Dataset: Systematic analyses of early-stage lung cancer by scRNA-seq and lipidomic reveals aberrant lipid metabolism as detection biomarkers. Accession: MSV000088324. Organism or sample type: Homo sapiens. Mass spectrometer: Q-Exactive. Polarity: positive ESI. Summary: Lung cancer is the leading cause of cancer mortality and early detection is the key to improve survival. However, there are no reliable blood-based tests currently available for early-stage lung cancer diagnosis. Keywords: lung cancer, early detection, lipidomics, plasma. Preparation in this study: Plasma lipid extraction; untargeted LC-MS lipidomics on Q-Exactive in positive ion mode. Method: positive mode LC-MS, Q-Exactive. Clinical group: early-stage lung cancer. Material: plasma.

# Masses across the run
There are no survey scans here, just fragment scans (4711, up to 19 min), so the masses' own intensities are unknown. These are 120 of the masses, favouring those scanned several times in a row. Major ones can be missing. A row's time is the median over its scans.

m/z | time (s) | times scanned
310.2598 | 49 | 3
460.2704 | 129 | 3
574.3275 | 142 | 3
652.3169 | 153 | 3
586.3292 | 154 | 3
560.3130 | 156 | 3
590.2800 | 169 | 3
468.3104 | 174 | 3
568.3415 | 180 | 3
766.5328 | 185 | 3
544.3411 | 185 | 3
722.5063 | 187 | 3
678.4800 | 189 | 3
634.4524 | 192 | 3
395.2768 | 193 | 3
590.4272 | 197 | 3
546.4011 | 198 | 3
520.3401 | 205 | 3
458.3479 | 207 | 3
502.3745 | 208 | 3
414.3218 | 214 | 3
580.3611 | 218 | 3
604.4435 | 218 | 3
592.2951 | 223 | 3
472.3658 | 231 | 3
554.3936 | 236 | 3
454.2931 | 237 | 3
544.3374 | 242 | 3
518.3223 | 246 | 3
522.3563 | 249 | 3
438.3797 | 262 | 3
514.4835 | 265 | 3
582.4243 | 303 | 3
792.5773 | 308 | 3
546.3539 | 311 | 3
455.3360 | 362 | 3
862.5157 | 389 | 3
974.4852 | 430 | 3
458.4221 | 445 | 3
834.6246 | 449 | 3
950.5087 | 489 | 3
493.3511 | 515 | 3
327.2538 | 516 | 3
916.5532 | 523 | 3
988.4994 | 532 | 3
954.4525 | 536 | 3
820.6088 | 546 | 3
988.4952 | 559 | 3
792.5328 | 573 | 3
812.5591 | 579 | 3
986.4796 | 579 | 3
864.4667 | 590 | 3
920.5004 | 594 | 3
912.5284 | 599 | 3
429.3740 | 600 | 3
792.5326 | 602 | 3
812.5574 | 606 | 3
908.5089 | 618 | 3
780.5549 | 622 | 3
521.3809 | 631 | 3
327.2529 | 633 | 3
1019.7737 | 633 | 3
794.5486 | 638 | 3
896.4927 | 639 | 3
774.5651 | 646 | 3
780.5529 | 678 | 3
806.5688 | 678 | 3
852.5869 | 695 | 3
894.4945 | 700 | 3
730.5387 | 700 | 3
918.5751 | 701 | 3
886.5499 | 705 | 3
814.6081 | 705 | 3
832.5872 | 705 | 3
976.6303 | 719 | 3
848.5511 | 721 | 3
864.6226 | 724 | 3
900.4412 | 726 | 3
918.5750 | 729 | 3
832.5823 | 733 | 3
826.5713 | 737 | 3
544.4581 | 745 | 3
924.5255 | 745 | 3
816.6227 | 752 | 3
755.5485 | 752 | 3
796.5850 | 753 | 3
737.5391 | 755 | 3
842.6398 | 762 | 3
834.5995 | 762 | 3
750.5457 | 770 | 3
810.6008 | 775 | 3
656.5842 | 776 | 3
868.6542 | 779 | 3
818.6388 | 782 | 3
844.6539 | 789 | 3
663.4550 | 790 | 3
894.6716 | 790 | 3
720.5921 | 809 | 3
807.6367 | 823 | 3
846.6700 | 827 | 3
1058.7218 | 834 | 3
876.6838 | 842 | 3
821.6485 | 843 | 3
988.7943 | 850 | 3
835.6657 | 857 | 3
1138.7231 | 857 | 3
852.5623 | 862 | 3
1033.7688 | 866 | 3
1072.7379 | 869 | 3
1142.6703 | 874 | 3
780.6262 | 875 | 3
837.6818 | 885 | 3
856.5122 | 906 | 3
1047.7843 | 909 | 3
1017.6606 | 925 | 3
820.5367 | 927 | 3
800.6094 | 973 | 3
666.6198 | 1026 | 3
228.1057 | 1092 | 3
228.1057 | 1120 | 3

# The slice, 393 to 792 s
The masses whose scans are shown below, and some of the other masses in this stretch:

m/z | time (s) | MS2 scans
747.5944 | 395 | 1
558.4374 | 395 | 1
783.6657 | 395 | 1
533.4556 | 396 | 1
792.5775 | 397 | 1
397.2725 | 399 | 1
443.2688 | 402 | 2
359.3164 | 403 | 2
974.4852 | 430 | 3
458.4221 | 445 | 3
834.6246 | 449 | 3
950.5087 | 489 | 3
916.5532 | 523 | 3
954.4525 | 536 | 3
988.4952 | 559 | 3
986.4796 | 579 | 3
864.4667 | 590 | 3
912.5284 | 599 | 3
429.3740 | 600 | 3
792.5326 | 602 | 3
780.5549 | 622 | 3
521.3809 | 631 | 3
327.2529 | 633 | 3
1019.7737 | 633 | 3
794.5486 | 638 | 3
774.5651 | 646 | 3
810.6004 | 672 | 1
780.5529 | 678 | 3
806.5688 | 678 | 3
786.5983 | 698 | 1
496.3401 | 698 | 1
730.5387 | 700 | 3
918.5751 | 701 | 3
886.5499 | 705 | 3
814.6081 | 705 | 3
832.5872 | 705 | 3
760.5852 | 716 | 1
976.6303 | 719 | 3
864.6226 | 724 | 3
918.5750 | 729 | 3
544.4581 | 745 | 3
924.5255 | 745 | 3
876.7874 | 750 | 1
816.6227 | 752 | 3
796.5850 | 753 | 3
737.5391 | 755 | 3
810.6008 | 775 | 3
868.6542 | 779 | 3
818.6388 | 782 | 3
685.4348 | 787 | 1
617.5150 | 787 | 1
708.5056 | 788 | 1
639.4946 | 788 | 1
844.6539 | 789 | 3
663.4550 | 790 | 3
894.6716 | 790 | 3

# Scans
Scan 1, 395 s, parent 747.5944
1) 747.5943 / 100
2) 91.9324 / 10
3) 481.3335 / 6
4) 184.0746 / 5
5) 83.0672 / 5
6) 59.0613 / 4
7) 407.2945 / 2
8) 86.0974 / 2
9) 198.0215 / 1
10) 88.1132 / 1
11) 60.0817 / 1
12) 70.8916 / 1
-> Low-mass fragments fit 88.1132 C5H14N+, 86.0974 C5H12N+, 60.0817 C3H10N+, 59.0613 C2H7N2+.

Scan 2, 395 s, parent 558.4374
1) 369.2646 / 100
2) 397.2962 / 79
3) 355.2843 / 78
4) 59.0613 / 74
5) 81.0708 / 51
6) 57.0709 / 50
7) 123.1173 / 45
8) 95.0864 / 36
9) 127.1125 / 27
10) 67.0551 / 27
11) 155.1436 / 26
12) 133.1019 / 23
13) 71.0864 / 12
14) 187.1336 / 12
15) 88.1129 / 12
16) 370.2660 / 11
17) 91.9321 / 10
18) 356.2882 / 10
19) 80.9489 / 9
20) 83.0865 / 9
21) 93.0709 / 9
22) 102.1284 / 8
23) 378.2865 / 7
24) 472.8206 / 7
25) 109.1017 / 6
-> Ion formula probably C31H60NO7+.
Annotated peaks: 57.0709: C4H9+; 67.0551: C5H7+; 71.0864: C5H11+; 81.0708: C6H9+; 83.0865: C6H11+; 93.0709: C7H9+; 95.0864: C7H11+; 109.1017: C8H13+; 123.1173: C9H15+; 127.1125: C8H15O+; 133.1019: C10H13+; 155.1436: C10H19O+; 187.1336: C10H19O3+; 355.2843: C21H39O4+; 369.2646: C21H37O5+; 378.2865: C19H40NO6+; 397.2962: C23H41O5+

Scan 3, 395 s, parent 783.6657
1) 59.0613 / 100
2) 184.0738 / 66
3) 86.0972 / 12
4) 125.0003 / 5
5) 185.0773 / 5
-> Low-mass fragments fit 86.0972 C5H12N+, 59.0613 C2H7N2+.

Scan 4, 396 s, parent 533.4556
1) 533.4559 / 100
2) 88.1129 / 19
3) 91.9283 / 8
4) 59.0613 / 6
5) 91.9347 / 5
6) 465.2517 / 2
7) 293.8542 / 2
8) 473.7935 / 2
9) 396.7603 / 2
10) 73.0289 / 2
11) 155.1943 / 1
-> Composition C32H62NaO4+; not identified further. This ion alone may not settle the call.

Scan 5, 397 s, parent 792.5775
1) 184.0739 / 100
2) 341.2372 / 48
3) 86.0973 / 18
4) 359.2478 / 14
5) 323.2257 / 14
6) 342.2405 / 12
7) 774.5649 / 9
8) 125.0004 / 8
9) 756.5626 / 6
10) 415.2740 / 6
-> Ion C42H83NO10P+, likely [M+H]+ of C42H82NO10P; structure open. Class: Glycerophospholipids.
Annotated peaks: 86.0973: C5H12N+; 125.0004: C2H6O4P+; 184.0739: C5H15NO4P+; 323.2257: C19H31O4+; 756.5626: C42H79NO8P+ (loss of 2 H2O); 774.5649: C42H81NO9P+ (loss of H2O)

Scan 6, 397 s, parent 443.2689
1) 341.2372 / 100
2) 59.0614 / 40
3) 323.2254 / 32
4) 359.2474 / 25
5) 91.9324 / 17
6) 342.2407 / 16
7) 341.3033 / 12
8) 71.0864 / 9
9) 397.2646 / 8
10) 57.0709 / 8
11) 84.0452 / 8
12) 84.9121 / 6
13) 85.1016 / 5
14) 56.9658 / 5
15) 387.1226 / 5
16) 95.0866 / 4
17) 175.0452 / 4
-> Low-mass fragments fit 85.1016 C6H13+, 84.0452 C4H6NO+, 71.0864 C5H11+, 59.0614 C2H7N2+, 57.0709 C4H9+. Formula candidates: C21H39N4O4S+, score 0.19.

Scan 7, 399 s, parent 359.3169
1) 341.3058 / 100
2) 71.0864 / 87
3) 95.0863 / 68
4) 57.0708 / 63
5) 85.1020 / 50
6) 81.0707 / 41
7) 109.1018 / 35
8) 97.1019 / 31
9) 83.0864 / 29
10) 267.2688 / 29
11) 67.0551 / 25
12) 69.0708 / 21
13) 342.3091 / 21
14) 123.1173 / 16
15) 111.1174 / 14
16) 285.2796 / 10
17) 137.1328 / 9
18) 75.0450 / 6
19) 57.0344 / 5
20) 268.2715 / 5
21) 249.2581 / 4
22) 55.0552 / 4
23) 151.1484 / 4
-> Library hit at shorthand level: MG 18:0 | C21H42O4 | [M+H]+. (monoacylglycerol).
Annotated peaks: 55.0552: C4H7+; 57.0344: C3H5O+; 57.0708: C4H9+; 67.0551: C5H7+; 69.0708: C5H9+; 71.0864: C5H11+; 75.0450: C3H7O2+; 81.0707: C6H9+; 83.0864: C6H11+; 85.1020: C6H13+; 95.0863: C7H11+; 97.1019: C7H13+; 109.1018: C8H13+; 111.1174: C8H15+; 123.1173: C9H15+; 137.1328: C10H17+; 151.1484: C11H19+; 249.2581: C18H33+; 267.2688: C18H35O+ (loss of C3H8O3); 285.2796: C18H37O2+ (loss of C3H6O2); 341.3058: C21H41O3+ (loss of H2O)

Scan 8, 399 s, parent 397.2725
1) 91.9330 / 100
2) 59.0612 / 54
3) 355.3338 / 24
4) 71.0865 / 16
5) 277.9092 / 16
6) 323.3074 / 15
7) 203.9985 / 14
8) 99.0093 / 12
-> Elutes with scan 7, and together they fit one molecule, C21H42O4, as [M+H]+ there and [M+K]+ here. That would make the ion C21H42KO4+.

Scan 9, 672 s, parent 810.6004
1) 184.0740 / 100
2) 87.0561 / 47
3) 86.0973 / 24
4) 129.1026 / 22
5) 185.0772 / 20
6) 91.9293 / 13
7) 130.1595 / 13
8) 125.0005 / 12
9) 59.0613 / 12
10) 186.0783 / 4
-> phosphatidylcholine; PC 38:4; C46H84NO8P; [M+H]+. Only the total of carbons and double bonds is known.
Annotated peaks: 86.0973: C5H12N+; 125.0005: C2H6O4P+; 130.1595: C8H20N+; 184.0740: C5H15NO4P+

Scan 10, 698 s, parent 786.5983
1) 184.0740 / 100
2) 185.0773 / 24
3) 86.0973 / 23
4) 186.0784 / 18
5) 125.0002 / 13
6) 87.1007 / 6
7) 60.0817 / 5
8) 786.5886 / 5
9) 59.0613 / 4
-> Lipid: PC 36:2 (C44H84NO8P, [M+H]+).
Annotated peaks: 60.0817: C3H10N+; 86.0973: C5H12N+; 125.0002: C2H6O4P+; 184.0740: C5H15NO4P+

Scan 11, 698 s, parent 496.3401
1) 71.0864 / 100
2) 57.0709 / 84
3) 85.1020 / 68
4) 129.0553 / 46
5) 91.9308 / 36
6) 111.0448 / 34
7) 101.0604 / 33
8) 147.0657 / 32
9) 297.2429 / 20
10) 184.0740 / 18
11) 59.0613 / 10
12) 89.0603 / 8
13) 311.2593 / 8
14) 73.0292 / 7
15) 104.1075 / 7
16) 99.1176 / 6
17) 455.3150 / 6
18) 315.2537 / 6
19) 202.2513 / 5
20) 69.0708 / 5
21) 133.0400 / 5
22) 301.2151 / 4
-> Composition C24H51NO7P+; not identified further. Class: Glycerophospholipids. This scan alone may not settle the call.
Annotated peaks: 57.0709: C4H9+; 69.0708: C5H9+; 71.0864: C5H11+; 73.0292: C3H5O2+; 85.1020: C6H13+; 99.1176: C7H15+; 101.0604: C5H9O2+; 104.1075: C5H14NO+; 111.0448: C6H7O2+; 129.0553: C6H9O3+; 147.0657: C6H11O4+; 184.0740: C5H15NO4P+; 297.2429: C18H33O3+; 311.2593: C19H35O3+; 315.2537: C18H35O4+; 455.3150: C22H48O7P+ (loss of C2H3N)

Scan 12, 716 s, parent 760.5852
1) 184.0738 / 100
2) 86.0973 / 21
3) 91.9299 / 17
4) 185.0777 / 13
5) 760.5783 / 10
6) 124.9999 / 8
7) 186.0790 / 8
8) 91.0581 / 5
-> Fragments are those of a phosphatidylcholine. Mass fits PC 34:1, C42H82NO8P, as [M+H]+.
Annotated peaks: 86.0973: C5H12N+; 124.9999: C2H6O4P+; 184.0738: C5H15NO4P+

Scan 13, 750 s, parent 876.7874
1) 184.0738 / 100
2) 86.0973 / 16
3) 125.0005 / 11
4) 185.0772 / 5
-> Tentatively the lipid SM 45:0;O2 (C50H103N2O6P, [M+NH4]+).
Annotated peaks: 86.0973: C5H12N+; 125.0005: C2H6O4P+

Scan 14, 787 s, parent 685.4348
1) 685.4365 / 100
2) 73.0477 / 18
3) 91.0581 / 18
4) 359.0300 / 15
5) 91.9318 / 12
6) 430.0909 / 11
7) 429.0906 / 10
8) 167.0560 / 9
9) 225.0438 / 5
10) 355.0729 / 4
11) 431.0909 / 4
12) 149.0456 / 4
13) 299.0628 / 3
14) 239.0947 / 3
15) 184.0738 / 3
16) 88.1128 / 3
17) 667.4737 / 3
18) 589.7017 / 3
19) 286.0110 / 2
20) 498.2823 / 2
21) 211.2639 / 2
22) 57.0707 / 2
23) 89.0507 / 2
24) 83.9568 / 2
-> Reads as siloxane background ion.

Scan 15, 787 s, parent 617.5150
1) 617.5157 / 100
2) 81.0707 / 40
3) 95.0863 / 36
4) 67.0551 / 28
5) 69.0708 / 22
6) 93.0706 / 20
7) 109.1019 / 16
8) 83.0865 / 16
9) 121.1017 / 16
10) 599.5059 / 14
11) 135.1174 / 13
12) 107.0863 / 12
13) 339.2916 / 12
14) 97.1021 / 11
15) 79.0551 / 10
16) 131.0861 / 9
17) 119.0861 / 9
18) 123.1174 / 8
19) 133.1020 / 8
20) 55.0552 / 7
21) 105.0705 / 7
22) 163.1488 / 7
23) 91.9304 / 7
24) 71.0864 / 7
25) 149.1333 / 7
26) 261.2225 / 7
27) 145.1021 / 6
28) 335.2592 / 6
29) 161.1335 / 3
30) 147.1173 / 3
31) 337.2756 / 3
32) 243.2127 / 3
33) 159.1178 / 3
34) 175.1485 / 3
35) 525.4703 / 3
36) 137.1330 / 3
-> Ion formula probably C39H69O5+.
Annotated peaks: 55.0552: C4H7+; 67.0551: C5H7+; 69.0708: C5H9+; 71.0864: C5H11+; 79.0551: C6H7+; 81.0707: C6H9+; 83.0865: C6H11+; 93.0706: C7H9+; 95.0863: C7H11+; 97.1021: C7H13+; 105.0705: C8H9+; 107.0863: C8H11+; 109.1019: C8H13+; 119.0861: C9H11+; 121.1017: C9H13+; 123.1174: C9H15+; 131.0861: C10H11+; 133.1020: C10H13+; 135.1174: C10H15+; 137.1330: C10H17+; 145.1021: C11H13+; 147.1173: C11H15+; 149.1333: C11H17+; 159.1178: C12H15+; 161.1335: C12H17+; 163.1488: C12H19+; 175.1485: C13H19+; 243.2127: C18H27+; 261.2225: C18H29O+; 335.2592: C21H35O3+; 337.2756: C21H37O3+; 339.2916: C21H39O3+; 525.4703: C36H61O2+ (loss of C3H8O3); 599.5059: C39H67O4+ (loss of H2O); 617.5157: C39H69O5+ precursor

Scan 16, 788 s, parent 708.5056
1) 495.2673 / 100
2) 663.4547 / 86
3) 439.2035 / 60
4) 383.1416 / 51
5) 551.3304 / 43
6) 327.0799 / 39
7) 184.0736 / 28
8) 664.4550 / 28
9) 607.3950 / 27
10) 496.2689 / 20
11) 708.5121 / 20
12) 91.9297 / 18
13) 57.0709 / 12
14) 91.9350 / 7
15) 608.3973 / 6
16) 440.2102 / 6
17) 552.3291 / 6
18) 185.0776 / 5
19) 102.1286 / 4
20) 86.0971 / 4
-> Losses from the precursor: C2H7N to 663.4547. Low-mass fragments fit 57.0709 C4H9+.

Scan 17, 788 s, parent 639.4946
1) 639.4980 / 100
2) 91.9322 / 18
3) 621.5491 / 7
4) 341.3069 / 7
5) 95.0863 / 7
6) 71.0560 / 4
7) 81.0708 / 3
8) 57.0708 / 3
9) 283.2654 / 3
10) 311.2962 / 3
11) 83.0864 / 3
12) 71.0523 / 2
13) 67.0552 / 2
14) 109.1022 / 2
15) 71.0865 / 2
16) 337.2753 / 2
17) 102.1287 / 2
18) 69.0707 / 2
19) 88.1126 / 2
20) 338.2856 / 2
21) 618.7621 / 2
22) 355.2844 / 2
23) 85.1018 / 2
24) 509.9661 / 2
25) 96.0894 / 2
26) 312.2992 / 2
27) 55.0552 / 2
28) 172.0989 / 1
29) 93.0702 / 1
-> Ion formula probably C39H68NaO5+. This ion alone may not settle the call.
Annotated peaks: 55.0552: C4H7+; 57.0708: C4H9+; 67.0552: C5H7+; 69.0707: C5H9+; 71.0865: C5H11+; 81.0708: C6H9+; 83.0864: C6H11+; 85.1018: C6H13+; 93.0702: C7H9+; 95.0863: C7H11+; 109.1022: C8H13+; 283.2654: C18H35O2+; 311.2962: C20H39O2+; 341.3069: C21H41O3+; 639.4980: C39H68NaO5+ precursor

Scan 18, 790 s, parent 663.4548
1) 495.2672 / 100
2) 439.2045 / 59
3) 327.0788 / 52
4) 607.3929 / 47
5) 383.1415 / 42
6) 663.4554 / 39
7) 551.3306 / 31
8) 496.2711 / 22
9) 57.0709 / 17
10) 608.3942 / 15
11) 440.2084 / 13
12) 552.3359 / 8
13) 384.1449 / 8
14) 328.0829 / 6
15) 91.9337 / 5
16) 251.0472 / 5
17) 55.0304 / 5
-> [M+H]+, C42H63O4P, CC(C)(C)c1ccc(OP(=O)(Oc2ccc(C(C)(C)C)cc2C(C)(C)C)Oc2ccc(C(C)(C)C)cc2C(C)(C)C)c(C(C)(C)C)c1, Tris(2,4-di-tert-butylphenyl)phosphate [level 2]. (Organic acids and derivatives > Organic phosphoric acids and derivatives).
Annotated peaks: 327.0788: C18H16O4P+; 383.1415: C22H24O4P+; 439.2045: C26H32O4P+; 495.2672: C30H40O4P+; 551.3306: C34H48O4P+; 607.3929: C38H56O4P+ (loss of C4H8); 663.4554: C42H64O4P+ precursor

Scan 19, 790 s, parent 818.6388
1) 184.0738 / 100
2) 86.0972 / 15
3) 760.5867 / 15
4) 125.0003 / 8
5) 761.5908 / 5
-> Ion formula probably C47H90NNaO6P+. This ion alone may not settle the call.
Annotated peaks: 86.0972: C5H12N+

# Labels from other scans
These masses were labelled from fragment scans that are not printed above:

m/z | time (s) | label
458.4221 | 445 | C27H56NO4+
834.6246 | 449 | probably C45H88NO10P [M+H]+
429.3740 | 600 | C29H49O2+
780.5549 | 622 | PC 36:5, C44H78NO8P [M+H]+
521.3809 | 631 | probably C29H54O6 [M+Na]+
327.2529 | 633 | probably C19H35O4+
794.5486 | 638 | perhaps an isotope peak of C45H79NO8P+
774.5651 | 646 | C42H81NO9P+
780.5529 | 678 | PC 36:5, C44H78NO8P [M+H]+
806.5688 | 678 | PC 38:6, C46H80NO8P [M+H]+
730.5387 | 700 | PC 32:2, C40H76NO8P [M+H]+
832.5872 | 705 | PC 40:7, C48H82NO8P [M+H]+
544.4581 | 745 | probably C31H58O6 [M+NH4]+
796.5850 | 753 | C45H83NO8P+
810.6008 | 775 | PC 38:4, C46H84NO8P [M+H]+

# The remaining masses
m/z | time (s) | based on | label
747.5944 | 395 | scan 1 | not assigned
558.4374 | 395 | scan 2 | tentatively C31H60NO7+
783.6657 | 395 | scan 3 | not assigned
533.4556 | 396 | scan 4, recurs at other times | probably C32H62NaO4+ (perhaps background, or a peak's tail)
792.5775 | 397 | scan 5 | probably C42H82NO10P [M+H]+
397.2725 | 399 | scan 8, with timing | probably [M+K]+ of the molecule that gives 359.3164 (putatively MG 18:0)
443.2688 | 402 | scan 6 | not assigned
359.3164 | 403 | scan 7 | putatively MG 18:0, C21H42O4 [M+H]+
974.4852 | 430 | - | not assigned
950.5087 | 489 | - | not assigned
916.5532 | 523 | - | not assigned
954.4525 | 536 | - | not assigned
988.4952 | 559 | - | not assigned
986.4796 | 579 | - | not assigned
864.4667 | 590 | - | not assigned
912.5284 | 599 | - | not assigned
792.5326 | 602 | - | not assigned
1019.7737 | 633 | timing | probably [2M+Na]+ of the molecule that gives 521.3809 (C29H54O6)
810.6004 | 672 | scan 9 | PC 38:4, C46H84NO8P [M+H]+
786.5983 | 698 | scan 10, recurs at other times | PC 36:2, C44H84NO8P [M+H]+ (perhaps background, or a peak's tail)
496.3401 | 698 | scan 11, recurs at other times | probably C24H51NO7P+ (perhaps background, or a peak's tail)
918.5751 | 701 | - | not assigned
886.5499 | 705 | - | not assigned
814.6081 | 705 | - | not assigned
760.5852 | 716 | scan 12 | PC 34:1, C42H82NO8P [M+H]+
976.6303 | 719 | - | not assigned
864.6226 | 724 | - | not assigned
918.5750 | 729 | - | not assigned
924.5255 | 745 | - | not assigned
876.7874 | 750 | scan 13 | tentatively SM 45:0;O2, C50H103N2O6P [M+NH4]+
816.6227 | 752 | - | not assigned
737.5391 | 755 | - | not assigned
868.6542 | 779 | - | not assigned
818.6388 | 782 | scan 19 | tentatively C47H90NNaO6P+
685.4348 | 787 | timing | probably [M+Na]+ of the molecule that gives 663.4550 (putatively Tris(2,4-di-tert-butylphenyl)phosphate), usually a lab contaminant
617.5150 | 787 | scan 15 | tentatively C39H69O5+
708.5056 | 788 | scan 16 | not assigned
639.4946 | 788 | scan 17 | tentatively C39H68NaO5+
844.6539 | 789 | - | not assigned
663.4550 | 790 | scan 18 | putatively Tris(2,4-di-tert-butylphenyl)phosphate, C42H63O4P [M+H]+, usually a lab contaminant
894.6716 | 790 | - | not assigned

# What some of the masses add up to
- At 403 s, 2 masses probably come from one molecule, putatively MG 18:0 (C21H42O4): 359.3164 [M+H]+ and 397.2725 [M+K]+.
- At 631 s, 2 masses probably come from one molecule, C29H54O6: 521.3809 [M+Na]+ and 1019.7737 [2M+Na]+.
- At 790 s, 2 masses probably come from one molecule, putatively Tris(2,4-di-tert-butylphenyl)phosphate (C42H63O4P), usually a lab contaminant: 663.4550 [M+H]+ and 685.4348 [M+Na]+.